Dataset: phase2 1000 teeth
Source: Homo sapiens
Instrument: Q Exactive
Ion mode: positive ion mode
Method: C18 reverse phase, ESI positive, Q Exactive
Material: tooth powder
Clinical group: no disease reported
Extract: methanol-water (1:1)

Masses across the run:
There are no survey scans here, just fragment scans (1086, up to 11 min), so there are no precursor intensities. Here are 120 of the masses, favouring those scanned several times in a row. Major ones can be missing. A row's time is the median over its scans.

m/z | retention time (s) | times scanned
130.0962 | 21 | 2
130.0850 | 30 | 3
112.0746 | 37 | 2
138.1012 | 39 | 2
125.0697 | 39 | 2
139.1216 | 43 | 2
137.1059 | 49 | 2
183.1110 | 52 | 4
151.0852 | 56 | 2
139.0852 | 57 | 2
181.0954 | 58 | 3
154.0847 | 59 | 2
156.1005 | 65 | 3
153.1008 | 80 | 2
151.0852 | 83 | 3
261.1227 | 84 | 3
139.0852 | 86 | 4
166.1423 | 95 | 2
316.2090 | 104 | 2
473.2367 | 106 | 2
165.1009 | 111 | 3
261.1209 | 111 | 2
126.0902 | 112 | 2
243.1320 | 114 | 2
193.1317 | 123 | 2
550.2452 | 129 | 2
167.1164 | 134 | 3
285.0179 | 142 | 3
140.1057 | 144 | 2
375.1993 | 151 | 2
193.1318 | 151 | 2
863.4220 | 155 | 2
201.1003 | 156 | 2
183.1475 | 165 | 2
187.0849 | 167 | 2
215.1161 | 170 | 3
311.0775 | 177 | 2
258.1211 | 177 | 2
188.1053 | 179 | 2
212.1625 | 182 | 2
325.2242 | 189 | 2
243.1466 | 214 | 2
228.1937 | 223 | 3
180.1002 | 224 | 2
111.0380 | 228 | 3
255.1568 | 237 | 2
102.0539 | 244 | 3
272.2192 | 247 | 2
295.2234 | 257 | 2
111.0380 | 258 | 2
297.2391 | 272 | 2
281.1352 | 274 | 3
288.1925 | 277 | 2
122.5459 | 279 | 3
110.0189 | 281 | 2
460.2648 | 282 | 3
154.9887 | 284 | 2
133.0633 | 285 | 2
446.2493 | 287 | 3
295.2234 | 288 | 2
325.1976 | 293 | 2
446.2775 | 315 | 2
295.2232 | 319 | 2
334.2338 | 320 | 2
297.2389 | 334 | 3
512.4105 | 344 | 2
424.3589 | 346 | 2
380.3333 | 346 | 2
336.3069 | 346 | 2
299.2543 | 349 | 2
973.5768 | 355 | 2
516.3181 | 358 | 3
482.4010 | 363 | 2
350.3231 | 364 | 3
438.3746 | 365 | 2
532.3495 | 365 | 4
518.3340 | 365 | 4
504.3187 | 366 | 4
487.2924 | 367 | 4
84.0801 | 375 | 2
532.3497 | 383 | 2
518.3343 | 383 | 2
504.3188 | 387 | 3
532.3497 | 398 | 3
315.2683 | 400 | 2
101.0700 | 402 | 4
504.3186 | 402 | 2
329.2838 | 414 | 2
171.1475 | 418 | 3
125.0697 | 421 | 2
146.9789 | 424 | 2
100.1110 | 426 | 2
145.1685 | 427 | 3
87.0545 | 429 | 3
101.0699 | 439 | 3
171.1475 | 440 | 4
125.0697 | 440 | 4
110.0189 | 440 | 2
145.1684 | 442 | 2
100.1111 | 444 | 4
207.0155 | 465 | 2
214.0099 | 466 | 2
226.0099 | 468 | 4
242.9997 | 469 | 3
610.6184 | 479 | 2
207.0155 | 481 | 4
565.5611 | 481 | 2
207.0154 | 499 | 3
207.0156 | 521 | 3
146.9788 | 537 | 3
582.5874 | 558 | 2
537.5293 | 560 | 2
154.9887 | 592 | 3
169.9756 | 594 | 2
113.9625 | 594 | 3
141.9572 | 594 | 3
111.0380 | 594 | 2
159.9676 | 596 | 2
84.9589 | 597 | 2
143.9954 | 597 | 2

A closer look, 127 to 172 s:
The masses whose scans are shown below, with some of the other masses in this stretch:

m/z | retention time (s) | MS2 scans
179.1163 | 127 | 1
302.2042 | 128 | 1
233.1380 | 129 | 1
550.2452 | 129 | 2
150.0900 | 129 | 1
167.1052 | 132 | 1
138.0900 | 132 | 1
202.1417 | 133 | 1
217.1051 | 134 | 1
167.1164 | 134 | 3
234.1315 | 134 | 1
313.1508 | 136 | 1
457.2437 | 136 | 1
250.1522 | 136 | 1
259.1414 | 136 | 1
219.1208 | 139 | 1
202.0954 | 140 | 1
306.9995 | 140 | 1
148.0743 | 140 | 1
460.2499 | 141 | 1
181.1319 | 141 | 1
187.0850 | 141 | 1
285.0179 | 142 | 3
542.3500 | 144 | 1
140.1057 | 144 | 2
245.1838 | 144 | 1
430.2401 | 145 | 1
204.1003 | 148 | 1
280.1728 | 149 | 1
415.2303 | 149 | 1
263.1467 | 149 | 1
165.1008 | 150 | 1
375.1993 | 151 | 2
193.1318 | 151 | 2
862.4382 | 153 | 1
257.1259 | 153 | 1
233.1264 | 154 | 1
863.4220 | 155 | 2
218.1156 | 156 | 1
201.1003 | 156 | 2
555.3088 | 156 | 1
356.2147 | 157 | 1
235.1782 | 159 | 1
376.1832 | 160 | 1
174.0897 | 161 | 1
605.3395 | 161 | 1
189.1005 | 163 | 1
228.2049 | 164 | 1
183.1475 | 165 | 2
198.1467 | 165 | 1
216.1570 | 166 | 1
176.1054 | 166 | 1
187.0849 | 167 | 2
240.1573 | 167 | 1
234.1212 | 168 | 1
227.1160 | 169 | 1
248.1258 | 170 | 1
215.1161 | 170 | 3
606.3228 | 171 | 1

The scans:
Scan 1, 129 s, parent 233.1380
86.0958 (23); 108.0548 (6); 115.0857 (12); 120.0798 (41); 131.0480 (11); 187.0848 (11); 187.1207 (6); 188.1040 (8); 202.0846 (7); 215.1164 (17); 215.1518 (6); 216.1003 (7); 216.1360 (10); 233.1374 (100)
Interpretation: C12H17N4O+; most likely C12H16N4O as [M+H]+. No structure assigned. (p = 0.76).
Assigned peaks: m/z 233.1374 C12H17N4O+ precursor | m/z 216.1360 C12H16N4+• | m/z 188.1040 C10H12N4+• | m/z 187.0848 C11H11N2O+ | m/z 131.0480 C9H7O+ | m/z 120.0798 C8H10N+ | m/z 115.0857 C5H11N2O+ | m/z 108.0548 C5H6N3+ | m/z 86.0958 C5H12N+

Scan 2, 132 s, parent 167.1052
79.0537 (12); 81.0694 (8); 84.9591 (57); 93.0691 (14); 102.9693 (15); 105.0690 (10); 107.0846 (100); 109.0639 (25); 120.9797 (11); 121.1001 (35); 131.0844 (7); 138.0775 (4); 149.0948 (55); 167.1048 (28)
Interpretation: The ion is C10H15O2+. May be an in-source fragment. (p = 1.00).
Assigned peaks: m/z 167.1048 C10H15O2+ precursor | m/z 149.0948 C10H13O+ | m/z 131.0844 C10H11+ | m/z 121.1001 C9H13+ | m/z 109.0639 C7H9O+ | m/z 107.0846 C8H11+ | m/z 105.0690 C8H9+ | m/z 93.0691 C7H9+ | m/z 81.0694 C6H9+ | m/z 79.0537 C6H7+

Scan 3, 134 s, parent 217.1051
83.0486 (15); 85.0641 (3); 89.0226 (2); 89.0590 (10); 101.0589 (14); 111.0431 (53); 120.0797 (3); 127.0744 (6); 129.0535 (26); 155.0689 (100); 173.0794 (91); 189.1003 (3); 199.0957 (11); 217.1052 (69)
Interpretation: The ion is C10H17O5+. (p = 0.99).
Assigned peaks: m/z 217.1052 C10H17O5+ precursor | m/z 173.0794 C8H13O4+ | m/z 155.0689 C8H11O3+ | m/z 129.0535 C6H9O3+ | m/z 127.0744 C7H11O2+ | m/z 111.0431 C6H7O2+ | m/z 101.0589 C5H9O2+ | m/z 89.0590 C4H9O2+ | m/z 83.0486 C5H7O+

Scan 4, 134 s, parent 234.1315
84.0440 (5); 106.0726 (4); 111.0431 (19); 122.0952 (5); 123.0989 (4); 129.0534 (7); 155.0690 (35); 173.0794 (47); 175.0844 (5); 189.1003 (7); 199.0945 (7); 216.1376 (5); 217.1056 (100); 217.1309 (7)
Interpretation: The ion is C10H20NO5+. (p = 1.00).
Assigned peaks: m/z 217.1056 C10H17O5+ | m/z 199.0945 C10H15O4+ | m/z 173.0794 C8H13O4+ | m/z 155.0690 C8H11O3+ | m/z 129.0534 C6H9O3+ | m/z 111.0431 C6H7O2+

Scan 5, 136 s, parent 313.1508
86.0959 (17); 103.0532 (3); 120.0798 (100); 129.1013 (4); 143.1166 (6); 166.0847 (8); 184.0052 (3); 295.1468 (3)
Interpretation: Phe-Phe, NC(Cc1ccccc1)C(=O)NC(Cc1ccccc1)C(=O)O or a close isomer (C18H20N2O3, [M+H]+). (p = 0.94). Likely class: Carboxylic acids and derivatives.
Assigned peaks: m/z 166.0847 C9H12NO2+ | m/z 143.1166 C7H15N2O+ | m/z 120.0798 C8H10N+ | m/z 86.0959 C5H12N+

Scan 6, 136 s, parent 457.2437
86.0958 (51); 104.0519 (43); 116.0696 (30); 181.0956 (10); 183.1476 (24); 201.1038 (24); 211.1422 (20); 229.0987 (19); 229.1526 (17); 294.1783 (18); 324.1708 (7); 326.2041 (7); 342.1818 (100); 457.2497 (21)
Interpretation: C21H37N4O5S+; most likely C21H36N4O5S as [M+H]+. No structure assigned. (p = 0.99). Likely class: Polypeptides.
Chance of each structure for C21H36N4O5S [M+H]+: CSCCC(N)C(=O)N1CCCC1C(=O)NC(CC(C)C)C(=O)N1CCCC1C(=O)O (in silico): 9% | CCC(C)C(NC(=O)C1CCCN1C(=O)C(N)CCSC)C(=O)N1CCCC1C(=O)O (in silico): 5% | something else: 86%
Assigned peaks: m/z 342.1818 C16H28N3O3S+ | m/z 326.2041 C16H28N3O4+ | m/z 324.1708 C16H26N3O2S+ | m/z 294.1783 C15H24N3O3+ | m/z 229.1526 C11H21N2O3+ | m/z 211.1422 C11H19N2O2+ | m/z 201.1038 C9H17N2OS+ | m/z 183.1476 C10H19N2O+ | m/z 181.0956 C9H13N2O2+ | m/z 116.0696 C5H10NO2+ | m/z 104.0519 C4H10NS+ | m/z 86.0958 C5H12N+

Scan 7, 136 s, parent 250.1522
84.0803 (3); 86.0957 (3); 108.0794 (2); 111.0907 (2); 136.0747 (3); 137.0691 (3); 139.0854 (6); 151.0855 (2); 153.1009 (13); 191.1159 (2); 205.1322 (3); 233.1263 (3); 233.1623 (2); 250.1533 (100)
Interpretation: The ion is C13H20N3O2+. (p = 0.93).
Assigned peaks: m/z 250.1533 C13H20N3O2+ precursor | m/z 233.1263 C13H17N2O2+ | m/z 205.1322 C12H17N2O+ | m/z 191.1159 C11H15N2O+ | m/z 153.1009 C8H13N2O+ | m/z 151.0855 C8H11N2O+ | m/z 139.0854 C7H11N2O+ | m/z 137.0691 C7H9N2O+ | m/z 136.0747 C8H10NO+ | m/z 111.0907 C6H11N2+ | m/z 108.0794 C7H10N+ | m/z 86.0957 C5H12N+ | m/z 84.0803 C5H10N+

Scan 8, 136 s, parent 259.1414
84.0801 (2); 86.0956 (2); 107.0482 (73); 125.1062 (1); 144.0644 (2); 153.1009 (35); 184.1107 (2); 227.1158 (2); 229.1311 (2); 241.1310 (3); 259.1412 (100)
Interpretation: C15H19N2O2+; most likely C15H18N2O2 as [M+H]+. No structure assigned. (p = 0.75).
Assigned peaks: m/z 259.1412 C15H19N2O2+ precursor | m/z 241.1310 C15H17N2O+ | m/z 153.1009 C8H13N2O+ | m/z 107.0482 C7H7O+

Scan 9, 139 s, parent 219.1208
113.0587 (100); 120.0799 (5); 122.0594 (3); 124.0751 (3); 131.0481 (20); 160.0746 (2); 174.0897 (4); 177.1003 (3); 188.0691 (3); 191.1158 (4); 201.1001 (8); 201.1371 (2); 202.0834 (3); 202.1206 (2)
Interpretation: C10H19O5+; most likely C10H18O5 as [M+H]+. No structure assigned. (p = 0.94).
Chance of each structure for C10H18O5 [M+H]+: CC(=O)CCCC(=O)OCCOCCO (in silico): 7% | 2-[2-(2-hydroxyethoxy)ethoxy]ethyl 2-methylprop-2-enoate, C=C(C)C(=O)OCCOCCOCCO: 7% | O=C(OCCOCCOCCO)C1CC1 (in silico): 7% | something else: 79%
Assigned peaks: m/z 131.0481 C9H7O+ | m/z 113.0587 C6H9O2+

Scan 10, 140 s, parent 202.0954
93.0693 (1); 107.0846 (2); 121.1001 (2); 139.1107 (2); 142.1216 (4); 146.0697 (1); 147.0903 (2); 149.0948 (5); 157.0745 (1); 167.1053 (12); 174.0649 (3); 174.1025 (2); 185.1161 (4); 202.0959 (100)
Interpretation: The ion is C11H12N3O+. This scan alone may not settle the call.

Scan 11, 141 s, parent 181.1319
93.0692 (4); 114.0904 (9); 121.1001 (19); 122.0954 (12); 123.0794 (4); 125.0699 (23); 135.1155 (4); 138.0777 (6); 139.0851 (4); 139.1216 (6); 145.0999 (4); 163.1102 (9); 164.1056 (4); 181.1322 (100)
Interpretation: The ion is C10H17N2O+. (p = 0.98).
Assigned peaks: m/z 181.1322 C10H17N2O+ precursor | m/z 164.1056 C10H14NO+ | m/z 139.1216 C8H15N2+ | m/z 139.0851 C7H11N2O+ | m/z 138.0777 C7H10N2O+• | m/z 125.0699 C6H9N2O+ | m/z 123.0794 C8H11O+ | m/z 122.0954 C8H12N+ | m/z 121.1001 C9H13+ | m/z 114.0904 C6H12NO+ | m/z 93.0692 C7H9+

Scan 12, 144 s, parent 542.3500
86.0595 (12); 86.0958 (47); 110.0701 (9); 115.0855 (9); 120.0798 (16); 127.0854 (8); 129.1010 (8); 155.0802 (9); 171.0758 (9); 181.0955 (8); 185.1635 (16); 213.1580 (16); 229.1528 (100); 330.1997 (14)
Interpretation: C26H48N5O7+; most likely C26H47N5O7 as [M+H]+. No structure assigned. (p = 0.99). Likely class: Polypeptides.
Assigned peaks: m/z 330.1997 C15H28N3O5+ | m/z 229.1528 C11H21N2O3+ | m/z 213.1580 C11H21N2O2+ | m/z 185.1635 C10H21N2O+ | m/z 181.0955 C9H13N2O2+ | m/z 171.0758 C7H11N2O3+ | m/z 155.0802 C7H11N2O2+ | m/z 129.1010 C6H13N2O+ | m/z 127.0854 C6H11N2O+ | m/z 120.0798 C8H10N+ | m/z 115.0855 C5H11N2O+ | m/z 110.0701 C5H8N3+ | m/z 86.0958 C5H12N+ | m/z 86.0595 C4H8NO+

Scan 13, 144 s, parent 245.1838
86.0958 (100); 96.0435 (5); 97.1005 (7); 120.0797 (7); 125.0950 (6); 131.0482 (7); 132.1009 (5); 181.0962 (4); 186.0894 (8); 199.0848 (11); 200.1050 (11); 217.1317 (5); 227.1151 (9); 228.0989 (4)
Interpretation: C12H25N2O3+; most likely C12H24N2O3 as [M+H]+. No structure assigned. (p = 0.94).
Chance of each structure for C12H24N2O3 [M+H]+: Leucylleucine, CC(C)CC(N)C(=O)NC(CC(C)C)C(=O)O: 17% | H-Leu-Ile-OH, CCC(C)C(NC(=O)C(N)CC(C)C)C(=O)O: 6% | Isoleucylisoleucine, CCC(C)C(N)C(=O)NC(C(=O)O)C(C)CC: 3% | something else: 74%
Assigned peaks: m/z 132.1009 C6H14NO2+ | m/z 131.0482 C9H7O+ | m/z 125.0950 C8H13O+ | m/z 120.0797 C8H10N+ | m/z 97.1005 C7H13+ | m/z 96.0435 C5H6NO+ | m/z 86.0958 C5H12N+

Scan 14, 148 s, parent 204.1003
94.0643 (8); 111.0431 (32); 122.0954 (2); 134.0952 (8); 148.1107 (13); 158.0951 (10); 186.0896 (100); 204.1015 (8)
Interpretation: C12H14NO2+; most likely C12H13NO2 as [M+H]+. No structure assigned. (p = 0.86).
Assigned peaks: m/z 204.1015 C12H14NO2+ precursor | m/z 186.0896 C12H12NO+ | m/z 158.0951 C11H12N+ | m/z 148.1107 C10H14N+ | m/z 134.0952 C9H12N+ | m/z 111.0431 C6H7O2+ | m/z 94.0643 C6H8N+

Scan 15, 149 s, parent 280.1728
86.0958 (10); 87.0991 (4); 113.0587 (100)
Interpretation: Ion formula probably C12H26NO6+. (p = 0.57).
Assigned peaks: m/z 113.0587 C6H9O2+

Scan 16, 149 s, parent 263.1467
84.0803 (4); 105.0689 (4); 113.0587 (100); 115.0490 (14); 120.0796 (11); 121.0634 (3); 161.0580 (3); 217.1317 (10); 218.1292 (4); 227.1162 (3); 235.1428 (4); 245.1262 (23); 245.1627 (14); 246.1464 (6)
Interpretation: Ranked ion formulas (unconfirmed): C12H23O6+ 0.10. Small ions: 120.0796 C8H10N+, 115.0490 C4H7N2O2+, 113.0587 C6H9O2+.

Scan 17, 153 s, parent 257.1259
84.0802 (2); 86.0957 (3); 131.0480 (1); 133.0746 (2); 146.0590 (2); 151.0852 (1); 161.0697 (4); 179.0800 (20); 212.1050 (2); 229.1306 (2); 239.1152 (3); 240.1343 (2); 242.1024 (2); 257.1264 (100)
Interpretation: The ion is C15H17N2O2+. (p = 1.00).
Assigned peaks: m/z 257.1264 C15H17N2O2+ precursor | m/z 242.1024 C14H14N2O2+• | m/z 239.1152 C15H15N2O+ | m/z 229.1306 C14H17N2O+ | m/z 212.1050 C14H14NO+ | m/z 179.0800 C9H11N2O2+ | m/z 161.0697 C9H9N2O+ | m/z 151.0852 C8H11N2O+ | m/z 146.0590 C9H8NO+ | m/z 133.0746 C8H9N2+ | m/z 131.0480 C9H7O+ | m/z 86.0957 C5H12N+ | m/z 84.0802 C5H10N+

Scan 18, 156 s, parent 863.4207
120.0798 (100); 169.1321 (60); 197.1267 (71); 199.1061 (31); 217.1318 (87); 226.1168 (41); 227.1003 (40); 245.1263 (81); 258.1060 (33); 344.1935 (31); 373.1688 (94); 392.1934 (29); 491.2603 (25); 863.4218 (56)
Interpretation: C43H59N8O11+; most likely C43H58N8O11 as [M+H]+. No structure assigned. (p = 0.97).
Assigned peaks: m/z 863.4218 C43H59N8O11+ precursor | m/z 392.1934 C23H26N3O3+ | m/z 344.1935 C19H26N3O3+ | m/z 258.1060 C10H16N3O5+ | m/z 245.1263 C14H17N2O2+ | m/z 227.1003 C10H15N2O4+ | m/z 226.1168 C10H16N3O3+ | m/z 217.1318 C13H17N2O+ | m/z 199.1061 C9H15N2O3+ | m/z 197.1267 C10H17N2O2+ | m/z 169.1321 C9H17N2O+ | m/z 120.0798 C8H10N+

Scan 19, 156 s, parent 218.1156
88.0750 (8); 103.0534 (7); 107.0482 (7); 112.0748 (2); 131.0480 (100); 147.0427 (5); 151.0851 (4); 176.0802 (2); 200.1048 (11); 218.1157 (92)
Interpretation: C13H16NO2+; most likely C13H15NO2 as [M+H]+. No structure assigned. (p = 0.74).
Chance of each structure for C13H15NO2 [M+H]+: 1-morpholin-4-yl-3-phenylprop-2-en-1-one, O=C(C=Cc1ccccc1)N1CCOCC1: 45% | something else: 55%
Assigned peaks: m/z 218.1157 C13H16NO2+ precursor | m/z 200.1048 C13H14NO+ | m/z 147.0427 C9H7O2+ | m/z 131.0480 C9H7O+ | m/z 107.0482 C7H7O+ | m/z 103.0534 C8H7+ | m/z 88.0750 C4H10NO+

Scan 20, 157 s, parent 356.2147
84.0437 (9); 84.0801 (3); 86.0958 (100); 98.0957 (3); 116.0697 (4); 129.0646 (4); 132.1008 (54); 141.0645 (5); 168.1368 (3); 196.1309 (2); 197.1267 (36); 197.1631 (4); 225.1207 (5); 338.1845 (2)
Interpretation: The ion is C17H30N3O5+. (p = 1.00).
Assigned peaks: m/z 225.1207 C11H17N2O3+ | m/z 197.1631 C11H21N2O+ | m/z 197.1267 C10H17N2O2+ | m/z 141.0645 C6H9N2O2+ | m/z 132.1008 C6H14NO2+ | m/z 129.0646 C5H9N2O2+ | m/z 116.0697 C5H10NO2+ | m/z 86.0958 C5H12N+ | m/z 84.0437 C4H6NO+

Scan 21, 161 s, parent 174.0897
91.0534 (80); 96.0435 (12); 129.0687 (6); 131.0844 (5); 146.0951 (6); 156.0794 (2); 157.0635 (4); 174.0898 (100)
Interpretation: C11H12NO+; most likely C11H11NO as [M+H]+. No structure assigned. (p = 0.93).
Assigned peaks: m/z 174.0898 C11H12NO+ precursor | m/z 157.0635 C11H9O+ | m/z 146.0951 C10H12N+ | m/z 131.0844 C10H11+ | m/z 129.0687 C10H9+ | m/z 96.0435 C5H6NO+ | m/z 91.0534 C7H7+

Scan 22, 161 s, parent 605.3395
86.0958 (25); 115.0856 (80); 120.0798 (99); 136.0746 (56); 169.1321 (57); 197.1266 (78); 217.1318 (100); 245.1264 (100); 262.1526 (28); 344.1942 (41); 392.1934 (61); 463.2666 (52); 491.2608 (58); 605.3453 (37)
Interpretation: Ion formula probably C33H45N6O5+. (p = 0.63).
Assigned peaks: m/z 605.3453 C33H45N6O5+ precursor | m/z 491.2608 C28H35N4O4+ | m/z 463.2666 C27H35N4O3+ | m/z 392.1934 C23H26N3O3+ | m/z 344.1942 C19H26N3O3+ | m/z 262.1526 C14H20N3O2+ | m/z 245.1264 C14H17N2O2+ | m/z 217.1318 C13H17N2O+ | m/z 197.1266 C10H17N2O2+ | m/z 169.1321 C9H17N2O+ | m/z 136.0746 C8H10NO+ | m/z 120.0798 C8H10N+ | m/z 115.0856 C5H11N2O+ | m/z 86.0958 C5H12N+

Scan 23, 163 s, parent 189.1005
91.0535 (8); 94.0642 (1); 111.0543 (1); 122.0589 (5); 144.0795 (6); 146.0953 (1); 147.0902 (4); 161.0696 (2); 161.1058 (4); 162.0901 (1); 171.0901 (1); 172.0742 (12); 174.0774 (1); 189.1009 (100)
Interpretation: The ion is C11H13N2O+. (p = 0.99).
Assigned peaks: m/z 189.1009 C11H13N2O+ precursor | m/z 172.0742 C11H10NO+ | m/z 171.0901 C11H11N2+ | m/z 162.0901 C10H12NO+ | m/z 161.1058 C10H13N2+ | m/z 161.0696 C9H9N2O+ | m/z 147.0902 C9H11N2+ | m/z 146.0953 C10H12N+ | m/z 144.0795 C10H10N+ | m/z 122.0589 C7H8NO+ | m/z 111.0543 C5H7N2O+ | m/z 94.0642 C6H8N+ | m/z 91.0535 C7H7+

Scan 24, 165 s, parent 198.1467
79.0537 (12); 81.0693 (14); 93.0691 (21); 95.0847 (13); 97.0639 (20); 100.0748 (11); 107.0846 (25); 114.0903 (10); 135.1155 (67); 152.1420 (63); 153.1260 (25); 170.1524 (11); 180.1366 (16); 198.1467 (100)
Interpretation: The ion is C11H20NO2+. (p = 1.00).
Assigned peaks: m/z 198.1467 C11H20NO2+ precursor | m/z 180.1366 C11H18NO+ | m/z 170.1524 C10H20NO+ | m/z 153.1260 C10H17O+ | m/z 152.1420 C10H18N+ | m/z 135.1155 C10H15+ | m/z 114.0903 C6H12NO+ | m/z 107.0846 C8H11+ | m/z 100.0748 C5H10NO+ | m/z 97.0639 C6H9O+ | m/z 95.0847 C7H11+ | m/z 93.0691 C7H9+ | m/z 81.0693 C6H9+ | m/z 79.0537 C6H7+

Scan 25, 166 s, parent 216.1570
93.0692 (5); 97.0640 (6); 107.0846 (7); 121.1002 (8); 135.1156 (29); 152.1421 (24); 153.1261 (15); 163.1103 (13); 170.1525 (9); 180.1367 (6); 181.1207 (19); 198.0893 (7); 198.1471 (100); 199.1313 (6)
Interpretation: C11H22NO3+; most likely C11H21NO3 as [M+H]+. No structure assigned. (p = 0.99).
Chance of each structure for C11H21NO3 [M+H]+: 11-amino-11-oxoundecanoic acid, NC(=O)CCCCCCCCCC(=O)O (in silico): 19% | 11-amino-2-oxoundecanoic acid, NCCCCCCCCCC(=O)C(=O)O: 3% | something else: 78%
Assigned peaks: m/z 199.1313 C11H19O3+ | m/z 198.1471 C11H20NO2+ | m/z 181.1207 C11H17O2+ | m/z 180.1367 C11H18NO+ | m/z 170.1525 C10H20NO+ | m/z 163.1103 C11H15O+ | m/z 153.1261 C10H17O+ | m/z 152.1421 C10H18N+ | m/z 135.1156 C10H15+ | m/z 121.1002 C9H13+ | m/z 107.0846 C8H11+ | m/z 97.0640 C6H9O+ | m/z 93.0692 C7H9+

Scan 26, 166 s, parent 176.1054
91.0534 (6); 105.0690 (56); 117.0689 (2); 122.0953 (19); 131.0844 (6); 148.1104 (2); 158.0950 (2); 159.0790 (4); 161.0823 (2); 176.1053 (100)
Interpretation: [M+H]+ of C3 1 N-Acyl 2-phenylethylamine (C11H13NO); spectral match. C=CC(=O)NCCc1ccccc1.
Assigned peaks: m/z 176.1053 C11H14NO+ precursor | m/z 159.0790 C11H11O+ | m/z 158.0950 C11H12N+ | m/z 148.1104 C10H14N+ | m/z 131.0844 C10H11+ | m/z 122.0953 C8H12N+ from *NCCc1ccccc1 | m/z 117.0689 C9H9+ | m/z 105.0690 C8H9+ from *CCc1ccccc1 | m/z 91.0534 C7H7+ benzyl/tropylium

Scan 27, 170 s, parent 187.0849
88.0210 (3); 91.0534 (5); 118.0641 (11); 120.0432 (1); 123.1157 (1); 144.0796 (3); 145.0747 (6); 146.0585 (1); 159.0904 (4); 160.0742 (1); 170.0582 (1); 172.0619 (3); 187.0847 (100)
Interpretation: The ion is C11H11N2O+. (p = 1.00).
Assigned peaks: m/z 187.0847 C11H11N2O+ precursor | m/z 172.0619 C10H8N2O+• | m/z 170.0582 C11H8NO+ | m/z 160.0742 C10H10NO+ | m/z 159.0904 C10H11N2+ | m/z 146.0585 C9H8NO+ | m/z 145.0747 C9H9N2+ | m/z 144.0796 C10H10N+ | m/z 120.0432 C7H6NO+ | m/z 118.0641 C8H8N+ | m/z 91.0534 C7H7+

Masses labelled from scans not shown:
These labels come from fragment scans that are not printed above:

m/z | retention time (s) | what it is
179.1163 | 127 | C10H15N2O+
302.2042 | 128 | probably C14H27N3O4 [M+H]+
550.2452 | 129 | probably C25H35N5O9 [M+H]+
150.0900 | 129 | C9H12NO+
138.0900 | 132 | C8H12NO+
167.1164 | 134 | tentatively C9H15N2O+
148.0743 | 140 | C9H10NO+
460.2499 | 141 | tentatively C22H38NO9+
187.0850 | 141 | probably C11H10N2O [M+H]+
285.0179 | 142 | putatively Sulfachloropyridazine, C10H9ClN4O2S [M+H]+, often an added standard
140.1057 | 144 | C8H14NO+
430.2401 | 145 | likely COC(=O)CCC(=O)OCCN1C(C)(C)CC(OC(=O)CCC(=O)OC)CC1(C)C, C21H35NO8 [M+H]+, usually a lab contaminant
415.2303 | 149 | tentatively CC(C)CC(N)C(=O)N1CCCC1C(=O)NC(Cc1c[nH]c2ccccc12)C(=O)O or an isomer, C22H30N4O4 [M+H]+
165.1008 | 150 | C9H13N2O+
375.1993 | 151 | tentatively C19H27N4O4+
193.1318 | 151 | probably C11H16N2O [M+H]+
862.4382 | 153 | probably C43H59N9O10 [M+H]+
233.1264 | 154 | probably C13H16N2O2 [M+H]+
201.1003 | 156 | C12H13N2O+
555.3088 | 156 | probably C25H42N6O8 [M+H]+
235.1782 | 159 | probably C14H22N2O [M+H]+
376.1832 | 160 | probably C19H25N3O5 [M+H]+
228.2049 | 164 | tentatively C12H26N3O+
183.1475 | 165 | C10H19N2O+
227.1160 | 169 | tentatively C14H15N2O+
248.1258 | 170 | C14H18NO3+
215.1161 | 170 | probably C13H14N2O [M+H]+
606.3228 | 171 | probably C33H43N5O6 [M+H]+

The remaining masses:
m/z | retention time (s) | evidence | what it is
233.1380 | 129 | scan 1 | probably C12H16N4O [M+H]+
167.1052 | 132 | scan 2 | C10H15O2+
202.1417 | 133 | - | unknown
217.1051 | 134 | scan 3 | C10H17O5+
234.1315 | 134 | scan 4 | C10H20NO5+
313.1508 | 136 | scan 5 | Phe-Phe or an isomer, C18H20N2O3 [M+H]+
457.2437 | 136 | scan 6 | probably C21H36N4O5S [M+H]+
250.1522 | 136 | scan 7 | C13H20N3O2+
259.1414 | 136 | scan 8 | probably C15H18N2O2 [M+H]+
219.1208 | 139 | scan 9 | probably C10H18O5 [M+H]+
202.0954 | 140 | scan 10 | probably C11H12N3O+
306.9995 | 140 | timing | probably [M+Na]+ of the molecule that gives 285.0179 (putatively Sulfachloropyridazine), often an added standard
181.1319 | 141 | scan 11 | C10H17N2O+
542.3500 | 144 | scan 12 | probably C26H47N5O7 [M+H]+
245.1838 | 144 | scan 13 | probably C12H24N2O3 [M+H]+
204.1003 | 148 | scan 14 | probably C12H13NO2 [M+H]+
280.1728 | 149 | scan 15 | tentatively C12H26NO6+
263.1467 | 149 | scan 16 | unknown
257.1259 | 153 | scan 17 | C15H17N2O2+
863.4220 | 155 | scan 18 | probably C43H58N8O11 [M+H]+
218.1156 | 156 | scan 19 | probably C13H15NO2 [M+H]+
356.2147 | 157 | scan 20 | C17H30N3O5+
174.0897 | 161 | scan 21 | probably C11H11NO [M+H]+
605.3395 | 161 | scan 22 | tentatively C33H45N6O5+
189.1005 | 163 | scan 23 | C11H13N2O+
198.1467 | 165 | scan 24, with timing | probably [M+H-H2O]+ of the molecule that gives 216.1570 (C11H21NO3)
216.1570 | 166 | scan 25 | probably C11H21NO3 [M+H]+
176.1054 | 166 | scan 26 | putatively C3 1 N-Acyl 2-phenylethylamine, C11H13NO [M+H]+
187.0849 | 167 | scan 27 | C11H11N2O+
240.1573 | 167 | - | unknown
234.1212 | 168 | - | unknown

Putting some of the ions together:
- At 142 s, 2 masses probably come from one molecule, putatively Sulfachloropyridazine (C10H9ClN4O2S), often an added standard: 285.0179 [M+H]+ and 306.9995 [M+Na]+.
- At 166 s, 2 masses probably come from one molecule, C11H21NO3: 216.1570 [M+H]+ and 198.1467 [M+H-H2O]+.